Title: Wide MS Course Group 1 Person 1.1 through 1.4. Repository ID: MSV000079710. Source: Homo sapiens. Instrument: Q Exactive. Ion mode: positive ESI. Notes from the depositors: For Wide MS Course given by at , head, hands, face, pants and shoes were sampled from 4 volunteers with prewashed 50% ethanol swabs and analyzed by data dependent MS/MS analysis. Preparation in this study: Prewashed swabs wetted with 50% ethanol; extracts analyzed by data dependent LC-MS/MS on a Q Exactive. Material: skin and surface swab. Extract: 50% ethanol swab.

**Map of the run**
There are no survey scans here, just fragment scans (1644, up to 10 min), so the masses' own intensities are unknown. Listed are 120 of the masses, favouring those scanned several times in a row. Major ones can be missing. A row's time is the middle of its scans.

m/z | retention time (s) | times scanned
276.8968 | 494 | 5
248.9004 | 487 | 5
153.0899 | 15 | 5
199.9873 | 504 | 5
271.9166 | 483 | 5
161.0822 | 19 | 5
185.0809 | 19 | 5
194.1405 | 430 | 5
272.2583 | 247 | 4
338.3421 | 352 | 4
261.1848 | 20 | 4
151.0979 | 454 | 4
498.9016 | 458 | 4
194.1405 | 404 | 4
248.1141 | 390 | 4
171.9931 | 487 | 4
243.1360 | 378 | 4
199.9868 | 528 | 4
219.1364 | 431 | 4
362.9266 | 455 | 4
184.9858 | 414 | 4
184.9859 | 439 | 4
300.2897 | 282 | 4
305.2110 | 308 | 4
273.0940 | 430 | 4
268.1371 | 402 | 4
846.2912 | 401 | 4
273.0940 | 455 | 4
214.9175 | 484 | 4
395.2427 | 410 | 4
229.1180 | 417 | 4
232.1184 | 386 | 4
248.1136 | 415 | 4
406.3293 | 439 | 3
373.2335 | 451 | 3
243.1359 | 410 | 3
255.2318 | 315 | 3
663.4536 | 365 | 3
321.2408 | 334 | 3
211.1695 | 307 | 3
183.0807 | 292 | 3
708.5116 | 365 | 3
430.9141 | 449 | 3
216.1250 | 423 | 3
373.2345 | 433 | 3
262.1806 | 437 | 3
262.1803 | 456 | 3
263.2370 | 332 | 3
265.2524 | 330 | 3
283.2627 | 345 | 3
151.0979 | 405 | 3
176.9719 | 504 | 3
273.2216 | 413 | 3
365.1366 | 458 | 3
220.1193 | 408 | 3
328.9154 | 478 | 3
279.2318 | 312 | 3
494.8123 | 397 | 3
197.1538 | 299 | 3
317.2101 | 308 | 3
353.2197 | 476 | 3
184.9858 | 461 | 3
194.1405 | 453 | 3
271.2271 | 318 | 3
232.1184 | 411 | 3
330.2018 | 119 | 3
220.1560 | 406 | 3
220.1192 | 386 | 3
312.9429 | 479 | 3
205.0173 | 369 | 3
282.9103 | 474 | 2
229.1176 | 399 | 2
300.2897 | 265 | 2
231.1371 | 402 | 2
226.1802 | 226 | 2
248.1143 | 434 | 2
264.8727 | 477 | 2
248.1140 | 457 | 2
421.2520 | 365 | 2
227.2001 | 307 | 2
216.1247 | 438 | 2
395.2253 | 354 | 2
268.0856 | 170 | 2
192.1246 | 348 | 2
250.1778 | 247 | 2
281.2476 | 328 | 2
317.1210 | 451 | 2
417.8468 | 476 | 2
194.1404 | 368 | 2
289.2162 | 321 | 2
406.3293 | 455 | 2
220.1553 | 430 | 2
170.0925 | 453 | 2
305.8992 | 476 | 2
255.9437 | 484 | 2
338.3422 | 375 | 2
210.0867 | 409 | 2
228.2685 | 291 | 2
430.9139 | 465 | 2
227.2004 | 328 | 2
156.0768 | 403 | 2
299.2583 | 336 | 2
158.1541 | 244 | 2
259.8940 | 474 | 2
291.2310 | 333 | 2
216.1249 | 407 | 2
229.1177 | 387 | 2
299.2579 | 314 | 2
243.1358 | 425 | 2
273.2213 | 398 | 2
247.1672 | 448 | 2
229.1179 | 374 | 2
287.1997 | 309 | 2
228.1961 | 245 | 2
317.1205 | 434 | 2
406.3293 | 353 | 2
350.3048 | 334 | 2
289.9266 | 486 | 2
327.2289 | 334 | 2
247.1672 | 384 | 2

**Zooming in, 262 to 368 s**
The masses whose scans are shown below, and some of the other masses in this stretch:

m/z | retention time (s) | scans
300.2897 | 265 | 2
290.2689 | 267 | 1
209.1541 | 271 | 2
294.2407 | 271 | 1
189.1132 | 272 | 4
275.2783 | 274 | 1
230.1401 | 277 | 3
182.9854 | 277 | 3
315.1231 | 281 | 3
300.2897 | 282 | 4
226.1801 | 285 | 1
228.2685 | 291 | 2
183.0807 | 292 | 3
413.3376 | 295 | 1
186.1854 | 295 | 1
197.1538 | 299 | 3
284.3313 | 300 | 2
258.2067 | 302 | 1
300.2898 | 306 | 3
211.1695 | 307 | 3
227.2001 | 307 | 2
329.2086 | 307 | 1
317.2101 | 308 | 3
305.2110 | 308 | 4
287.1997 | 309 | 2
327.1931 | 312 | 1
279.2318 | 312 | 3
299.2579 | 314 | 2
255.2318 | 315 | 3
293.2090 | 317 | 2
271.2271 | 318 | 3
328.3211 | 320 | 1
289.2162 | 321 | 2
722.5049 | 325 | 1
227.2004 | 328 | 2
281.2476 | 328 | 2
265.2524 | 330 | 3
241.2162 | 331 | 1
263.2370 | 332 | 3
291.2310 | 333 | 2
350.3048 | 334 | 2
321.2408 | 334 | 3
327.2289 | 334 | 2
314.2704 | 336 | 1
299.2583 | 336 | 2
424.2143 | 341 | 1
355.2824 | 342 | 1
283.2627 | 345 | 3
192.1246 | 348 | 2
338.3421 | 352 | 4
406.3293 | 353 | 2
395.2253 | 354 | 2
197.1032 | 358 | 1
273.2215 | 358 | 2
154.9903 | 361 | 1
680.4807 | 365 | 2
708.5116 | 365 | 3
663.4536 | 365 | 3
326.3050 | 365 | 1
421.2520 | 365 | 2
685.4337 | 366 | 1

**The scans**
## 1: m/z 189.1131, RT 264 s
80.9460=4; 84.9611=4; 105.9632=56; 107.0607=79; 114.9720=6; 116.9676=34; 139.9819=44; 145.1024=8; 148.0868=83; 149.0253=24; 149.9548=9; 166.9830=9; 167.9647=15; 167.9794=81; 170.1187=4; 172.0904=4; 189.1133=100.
Tentative composition C10H13N4+. This spectrum alone may not be enough to confirm it.

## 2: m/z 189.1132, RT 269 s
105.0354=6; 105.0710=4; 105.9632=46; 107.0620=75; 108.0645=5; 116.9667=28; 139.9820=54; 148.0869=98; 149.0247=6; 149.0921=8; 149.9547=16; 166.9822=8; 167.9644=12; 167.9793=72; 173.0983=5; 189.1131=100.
Tentative composition C10H13N4+. This spectrum alone may not be enough to confirm it. Some main peaks are unassigned, so the spectrum may be mixed.

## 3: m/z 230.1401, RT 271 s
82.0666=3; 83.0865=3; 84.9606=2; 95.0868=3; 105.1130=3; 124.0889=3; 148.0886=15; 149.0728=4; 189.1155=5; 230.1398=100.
Ion formula C12H16N5+; adduct and structure open. A better scan would help confirm this.

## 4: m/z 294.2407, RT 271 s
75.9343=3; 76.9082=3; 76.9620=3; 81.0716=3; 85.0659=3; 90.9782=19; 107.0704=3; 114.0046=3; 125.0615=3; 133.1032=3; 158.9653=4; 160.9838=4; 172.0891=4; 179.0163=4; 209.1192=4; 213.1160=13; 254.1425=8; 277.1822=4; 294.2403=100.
Ion formula C16H33NNaO2+; adduct and structure open. Another ion of the same compound would help confirm this.

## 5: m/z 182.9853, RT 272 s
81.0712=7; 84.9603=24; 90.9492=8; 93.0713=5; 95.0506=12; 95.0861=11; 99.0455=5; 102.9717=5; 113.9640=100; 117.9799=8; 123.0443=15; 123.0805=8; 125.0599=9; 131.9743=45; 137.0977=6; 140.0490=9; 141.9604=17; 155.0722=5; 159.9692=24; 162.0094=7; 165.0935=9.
Likely inorganic or metal-containing ion. (p = 0.80)

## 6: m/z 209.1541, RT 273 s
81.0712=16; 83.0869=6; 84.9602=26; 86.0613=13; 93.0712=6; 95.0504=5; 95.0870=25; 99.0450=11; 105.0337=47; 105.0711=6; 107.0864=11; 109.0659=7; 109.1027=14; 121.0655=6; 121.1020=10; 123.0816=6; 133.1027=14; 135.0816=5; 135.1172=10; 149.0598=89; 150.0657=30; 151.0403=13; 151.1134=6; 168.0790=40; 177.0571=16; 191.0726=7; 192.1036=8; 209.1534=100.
Tentative composition C13H21O2+. A better scan would help confirm this. Some main peaks are unassigned, so the spectrum may be mixed.

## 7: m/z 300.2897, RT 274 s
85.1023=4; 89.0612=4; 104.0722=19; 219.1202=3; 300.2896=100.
Ion formula C18H38NO2+; adduct and structure open.

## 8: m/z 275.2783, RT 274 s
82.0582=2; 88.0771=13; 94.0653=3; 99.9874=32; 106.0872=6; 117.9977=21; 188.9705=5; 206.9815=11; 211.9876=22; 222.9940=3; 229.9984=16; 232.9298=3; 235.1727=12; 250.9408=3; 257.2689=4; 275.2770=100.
Precursor loses H2O to 257.2689.

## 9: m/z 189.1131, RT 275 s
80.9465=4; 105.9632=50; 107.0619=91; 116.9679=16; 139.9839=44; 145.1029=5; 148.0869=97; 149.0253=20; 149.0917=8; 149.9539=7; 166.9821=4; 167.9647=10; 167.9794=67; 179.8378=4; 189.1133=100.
Tentative composition C10H13N4+. This spectrum alone may not be enough to confirm it.

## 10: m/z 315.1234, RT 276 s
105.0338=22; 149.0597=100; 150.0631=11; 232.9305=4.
Tentatively Diethylene glycol dibenzoate, O=C(OCCOCCOC(=O)c1ccccc1)c1ccccc1 (C18H18O5, [M+H]+). (p = 0.52).
Candidates for C18H18O5 [M+H]+, with the chance of each: Diethylene glycol dibenzoate, O=C(OCCOCCOC(=O)c1ccccc1)c1ccccc1 0.52 | something else 0.48
Peak formulas, by exact mass: 149.0597: C9H9O2+ (C9H10O3 lost) | 105.0338: C7H5O+

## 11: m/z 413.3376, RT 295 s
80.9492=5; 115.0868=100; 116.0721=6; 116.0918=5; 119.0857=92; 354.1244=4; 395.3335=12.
Ranked ion formulas (unconfirmed): C23H45N2O4+ 0.66. Top candidate: [M+H]+ of C23H44N2O4. If C23H45N2O4+: assigned product ions: 119.0857 C9H11+, 115.0868 C5H11N2O+.

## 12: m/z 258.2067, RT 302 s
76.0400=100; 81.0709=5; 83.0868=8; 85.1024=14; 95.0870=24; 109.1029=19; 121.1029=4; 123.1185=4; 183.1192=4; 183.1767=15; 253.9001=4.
Likely N-Lauroylglycine, CCCCCCCCCCCC(=O)NCC(=O)O or a close isomer (C14H27NO3, [M+H]+). (p = 0.86). Likely class: Carboxylic acids and derivatives. A better scan would help confirm this.
Peak formulas, by exact mass: 85.1024: C6H13+ (C8H15NO3 lost) | 81.0709: C6H9+ (C8H19NO3 lost) | 76.0400: C2H6NO2+ (C12H22O lost)

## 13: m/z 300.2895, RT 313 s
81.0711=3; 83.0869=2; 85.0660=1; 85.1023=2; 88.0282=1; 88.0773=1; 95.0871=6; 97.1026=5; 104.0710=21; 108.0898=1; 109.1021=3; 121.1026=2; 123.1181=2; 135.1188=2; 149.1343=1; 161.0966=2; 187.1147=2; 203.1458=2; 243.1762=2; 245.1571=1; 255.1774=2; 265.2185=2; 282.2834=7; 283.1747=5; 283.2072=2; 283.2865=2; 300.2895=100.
Likely formula C18H37NO2 ([M+H]+, ion C18H38NO2+). A better scan would help confirm this. (p = 0.90).
Peak formulas, by exact mass: 300.2895: precursor | 123.1181: C9H15+ | 109.1021: C8H13+ | 104.0710: C4H10NO2+ (C14H28 lost) | 85.1023: C6H13+ | 85.0660: C5H9O+ | 81.0711: C6H9+

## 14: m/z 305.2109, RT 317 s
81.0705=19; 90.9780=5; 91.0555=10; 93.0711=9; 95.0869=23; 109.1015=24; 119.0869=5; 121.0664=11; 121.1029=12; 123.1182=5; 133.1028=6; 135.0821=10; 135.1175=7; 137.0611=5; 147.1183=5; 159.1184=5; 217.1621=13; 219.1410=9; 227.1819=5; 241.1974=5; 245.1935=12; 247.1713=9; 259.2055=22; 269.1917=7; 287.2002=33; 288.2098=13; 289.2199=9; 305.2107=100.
Ion formula C19H29O3+; adduct and structure open.

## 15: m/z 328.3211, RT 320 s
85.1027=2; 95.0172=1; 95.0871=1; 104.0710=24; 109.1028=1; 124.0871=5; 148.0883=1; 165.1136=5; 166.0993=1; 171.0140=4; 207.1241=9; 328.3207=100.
Likely formula C20H41NO2 ([M+H]+, ion C20H42NO2+). (p = 0.70).
Peak formulas, by exact mass: 328.3207: precursor | 104.0710: C4H10NO2+

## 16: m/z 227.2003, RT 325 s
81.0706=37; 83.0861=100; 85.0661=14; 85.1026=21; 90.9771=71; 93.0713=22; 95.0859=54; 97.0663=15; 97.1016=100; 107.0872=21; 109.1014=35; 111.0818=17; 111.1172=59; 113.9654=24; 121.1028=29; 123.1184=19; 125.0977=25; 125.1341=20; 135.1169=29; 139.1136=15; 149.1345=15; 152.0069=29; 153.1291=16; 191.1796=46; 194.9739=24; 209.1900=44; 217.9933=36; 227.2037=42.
Ion formula C14H27O2+; adduct and structure open. A better scan would help confirm this.

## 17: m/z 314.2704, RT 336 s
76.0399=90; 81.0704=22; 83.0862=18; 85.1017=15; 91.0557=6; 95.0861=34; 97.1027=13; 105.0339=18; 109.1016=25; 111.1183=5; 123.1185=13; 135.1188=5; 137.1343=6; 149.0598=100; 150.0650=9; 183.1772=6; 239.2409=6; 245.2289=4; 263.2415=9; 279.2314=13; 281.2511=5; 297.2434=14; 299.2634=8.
Likely N-palmitoylglycine, CCCCCCCCCCCCCCCC(=O)NCC(=O)O or a close isomer (C18H35NO3, [M+H]+). (p = 0.84). Likely class: Carboxylic acids and derivatives.
Peak formulas, by exact mass: 297.2434: C18H33O3+ (NH3 lost) | 109.1016: C8H13+ | 105.0339: C7H5O+ | 95.0861: C7H11+ | 85.1017: C6H13+ | 83.0862: C6H11+ | 81.0704: C6H9+ | 76.0399: C2H6NO2+

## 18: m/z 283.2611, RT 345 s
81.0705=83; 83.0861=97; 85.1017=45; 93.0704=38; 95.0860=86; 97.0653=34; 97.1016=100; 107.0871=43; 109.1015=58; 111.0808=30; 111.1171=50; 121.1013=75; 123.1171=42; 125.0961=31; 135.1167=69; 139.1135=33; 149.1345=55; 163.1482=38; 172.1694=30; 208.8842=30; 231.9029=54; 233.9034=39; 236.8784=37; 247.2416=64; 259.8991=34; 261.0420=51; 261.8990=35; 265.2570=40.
Precursor loses 2 H2O to 247.2416. Small ions: 83.0861 C6H11+, 81.0705 C6H9+.

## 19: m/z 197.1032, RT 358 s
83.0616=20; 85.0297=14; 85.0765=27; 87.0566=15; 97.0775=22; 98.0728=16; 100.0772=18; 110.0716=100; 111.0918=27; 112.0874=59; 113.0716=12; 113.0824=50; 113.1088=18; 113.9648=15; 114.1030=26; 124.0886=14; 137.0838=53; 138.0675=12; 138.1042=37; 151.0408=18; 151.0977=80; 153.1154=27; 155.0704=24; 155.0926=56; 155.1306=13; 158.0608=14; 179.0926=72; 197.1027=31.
Likely formula C8H12N4O2 ([M+H]+, ion C8H13N4O2+). (p = 0.84).
Candidates for C8H12N4O2 [M+H]+, with the chance of each: 2-acetamido-3-(1H-imidazol-5-yl)propanamide, CC(=O)NC(Cc1cnc[nH]1)C(N)=O 0.09 | N-acetyl-2-amino-3-(1H-imidazol-5-yl)propanamide, CC(=O)NC(=O)C(N)Cc1cnc[nH]1 0.06 | CC(=N)NC(Cc1cnc[nH]1)C(=O)O (in silico) 0.03 | something else 0.82
Peak formulas, by exact mass: 197.1027: precursor | 179.0926: C8H11N4O+ (H2O lost) | 155.0926: C6H11N4O+ (C2H2O lost) | 151.0977: C7H11N4+ (CH2O2 lost) | 138.0675: C6H8N3O+ (C2H5NO lost) | 114.1030: C5H12N3+ (C3HNO2 lost) | 113.0824: C4H9N4+ (C4H4O2 lost) | 113.0716: C5H9N2O+ (C3H4N2O lost) | 112.0874: C5H10N3+ (C3H3NO2 lost) | 111.0918: C6H11N2+ (C2H2N2O2 lost) | 110.0716: C5H8N3+ (C3H5NO2 lost) | 85.0765: C4H9N2+ (C4H4N2O2 lost) | 83.0616: C4H7N2+ (C4H6N2O2 lost)

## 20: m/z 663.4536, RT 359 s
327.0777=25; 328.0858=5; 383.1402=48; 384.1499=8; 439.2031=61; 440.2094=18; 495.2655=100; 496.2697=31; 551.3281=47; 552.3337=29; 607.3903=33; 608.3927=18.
Neutral formula C42H63O4P ([M+H]+); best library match Tris(2,4-di-tert-butylphenyl)phosphate, SMILES CC(C)(C)c1cc(C(C)(C)C)ccc1OP(=O)(Oc1ccc(C(C)(C)C)cc1C(C)(C)C)Oc1ccc(C(C)(C)C)cc1C(C)(C)C. (Organic phosphoric acids and derivatives).
Peak formulas, by exact mass: 439.2031: C26H32O4P+

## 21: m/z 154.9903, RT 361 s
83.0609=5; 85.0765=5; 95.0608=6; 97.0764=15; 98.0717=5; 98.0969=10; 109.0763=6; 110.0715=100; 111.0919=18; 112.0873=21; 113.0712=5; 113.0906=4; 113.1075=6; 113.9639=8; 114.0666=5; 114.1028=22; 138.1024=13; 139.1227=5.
Unknown.

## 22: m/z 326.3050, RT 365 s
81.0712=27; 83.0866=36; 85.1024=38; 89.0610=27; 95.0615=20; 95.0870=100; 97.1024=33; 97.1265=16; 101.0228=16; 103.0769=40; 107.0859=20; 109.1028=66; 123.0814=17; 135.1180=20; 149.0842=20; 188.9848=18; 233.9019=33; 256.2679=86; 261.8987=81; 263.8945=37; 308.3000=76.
Small ions: 123.0814 C8H11O+, 107.0859 C8H11+.

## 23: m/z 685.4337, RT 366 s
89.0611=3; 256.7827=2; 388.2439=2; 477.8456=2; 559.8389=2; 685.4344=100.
Elutes with scan 20, and together they fit one molecule, C42H63O4P, as [M+H]+ there and [M+Na]+ here. The ion is then C42H63NaO4P+.

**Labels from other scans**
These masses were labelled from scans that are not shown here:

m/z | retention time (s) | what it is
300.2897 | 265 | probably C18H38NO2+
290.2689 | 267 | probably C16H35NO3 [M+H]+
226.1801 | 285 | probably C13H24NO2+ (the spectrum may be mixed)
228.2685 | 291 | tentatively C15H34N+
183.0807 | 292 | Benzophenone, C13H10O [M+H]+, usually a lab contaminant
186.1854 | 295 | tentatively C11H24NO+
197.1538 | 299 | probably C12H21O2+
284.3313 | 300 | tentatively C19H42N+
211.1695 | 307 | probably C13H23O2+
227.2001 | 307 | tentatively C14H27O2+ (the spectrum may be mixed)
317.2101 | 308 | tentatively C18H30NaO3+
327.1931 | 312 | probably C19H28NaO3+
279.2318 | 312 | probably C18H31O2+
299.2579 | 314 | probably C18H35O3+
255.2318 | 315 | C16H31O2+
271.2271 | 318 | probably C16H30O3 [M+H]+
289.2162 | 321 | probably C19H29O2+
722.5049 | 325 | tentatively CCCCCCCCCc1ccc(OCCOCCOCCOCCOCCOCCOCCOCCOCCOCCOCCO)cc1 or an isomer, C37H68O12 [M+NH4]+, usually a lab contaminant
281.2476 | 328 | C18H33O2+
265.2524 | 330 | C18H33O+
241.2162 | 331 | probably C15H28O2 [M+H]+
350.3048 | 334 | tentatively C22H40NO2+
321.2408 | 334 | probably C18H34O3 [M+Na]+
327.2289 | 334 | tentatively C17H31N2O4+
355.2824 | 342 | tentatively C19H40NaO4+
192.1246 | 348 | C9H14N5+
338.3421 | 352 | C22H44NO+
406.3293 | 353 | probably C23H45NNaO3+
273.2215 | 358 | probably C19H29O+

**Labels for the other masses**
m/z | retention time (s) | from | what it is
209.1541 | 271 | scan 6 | tentatively C13H21O2+ (the spectrum may be mixed)
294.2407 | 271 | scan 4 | probably C16H33NNaO2+
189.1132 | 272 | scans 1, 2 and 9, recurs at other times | tentatively C10H13N4+ (perhaps background, or a peak's tail)
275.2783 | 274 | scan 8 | unlabelled
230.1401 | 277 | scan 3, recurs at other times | probably C12H16N5+ (perhaps background, or a peak's tail)
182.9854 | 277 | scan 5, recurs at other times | probably an inorganic or metal-containing ion (perhaps background, or a peak's tail)
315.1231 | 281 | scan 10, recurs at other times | tentatively Diethylene glycol dibenzoate, C18H18O5 [M+H]+, usually a lab contaminant (perhaps background, or a peak's tail)
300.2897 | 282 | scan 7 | probably C18H38NO2+
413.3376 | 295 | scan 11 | unlabelled
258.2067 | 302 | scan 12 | likely N-Lauroylglycine or an isomer, C14H27NO3 [M+H]+
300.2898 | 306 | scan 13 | probably C18H37NO2 [M+H]+
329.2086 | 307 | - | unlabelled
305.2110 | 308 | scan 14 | probably C19H29O3+
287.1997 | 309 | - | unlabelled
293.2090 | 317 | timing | probably [M+Na]+ of the molecule that gives 271.2271 (C16H30O3)
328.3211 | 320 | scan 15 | probably C20H41NO2 [M+H]+
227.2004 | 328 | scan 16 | probably C14H27O2+
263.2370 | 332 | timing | probably [M+H-2H2O]+ of the molecule that gives 321.2408 (C18H34O3)
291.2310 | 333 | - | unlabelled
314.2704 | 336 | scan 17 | likely N-palmitoylglycine or an isomer, C18H35NO3 [M+H]+
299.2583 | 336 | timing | probably [M+H]+ of the molecule that gives 321.2408 (C18H34O3)
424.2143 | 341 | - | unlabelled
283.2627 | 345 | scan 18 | unlabelled
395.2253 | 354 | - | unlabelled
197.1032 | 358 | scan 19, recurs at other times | probably C8H12N4O2 [M+H]+ (perhaps background, or a peak's tail)
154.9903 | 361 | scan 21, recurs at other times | unlabelled (perhaps background, or a peak's tail)
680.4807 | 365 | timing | probably [M+NH4]+ of the molecule that gives 663.4536 (putatively Tris(2,4-di-tert-butylphenyl)phosphate), usually a lab contaminant
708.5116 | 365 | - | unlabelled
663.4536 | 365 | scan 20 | putatively Tris(2,4-di-tert-butylphenyl)phosphate, C42H63O4P [M+H]+, usually a lab contaminant
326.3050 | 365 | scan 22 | unlabelled
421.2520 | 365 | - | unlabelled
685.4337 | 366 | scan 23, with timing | probably [M+Na]+ of the molecule that gives 663.4536 (putatively Tris(2,4-di-tert-butylphenyl)phosphate), usually a lab contaminant

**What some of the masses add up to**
- At 318 s, 2 masses probably come from one molecule, C16H30O3: 271.2271 [M+H]+ and 293.2090 [M+Na]+.
- At 334 s, 3 masses probably come from one molecule, C18H34O3: 321.2408 [M+Na]+, 299.2583 [M+H]+ and 263.2370 [M+H-2H2O]+.
- At 365 s, 3 masses probably come from one molecule, putatively Tris(2,4-di-tert-butylphenyl)phosphate (C42H63O4P), usually a lab contaminant: 663.4536 [M+H]+, 685.4337 [M+Na]+ and 680.4807 [M+NH4]+.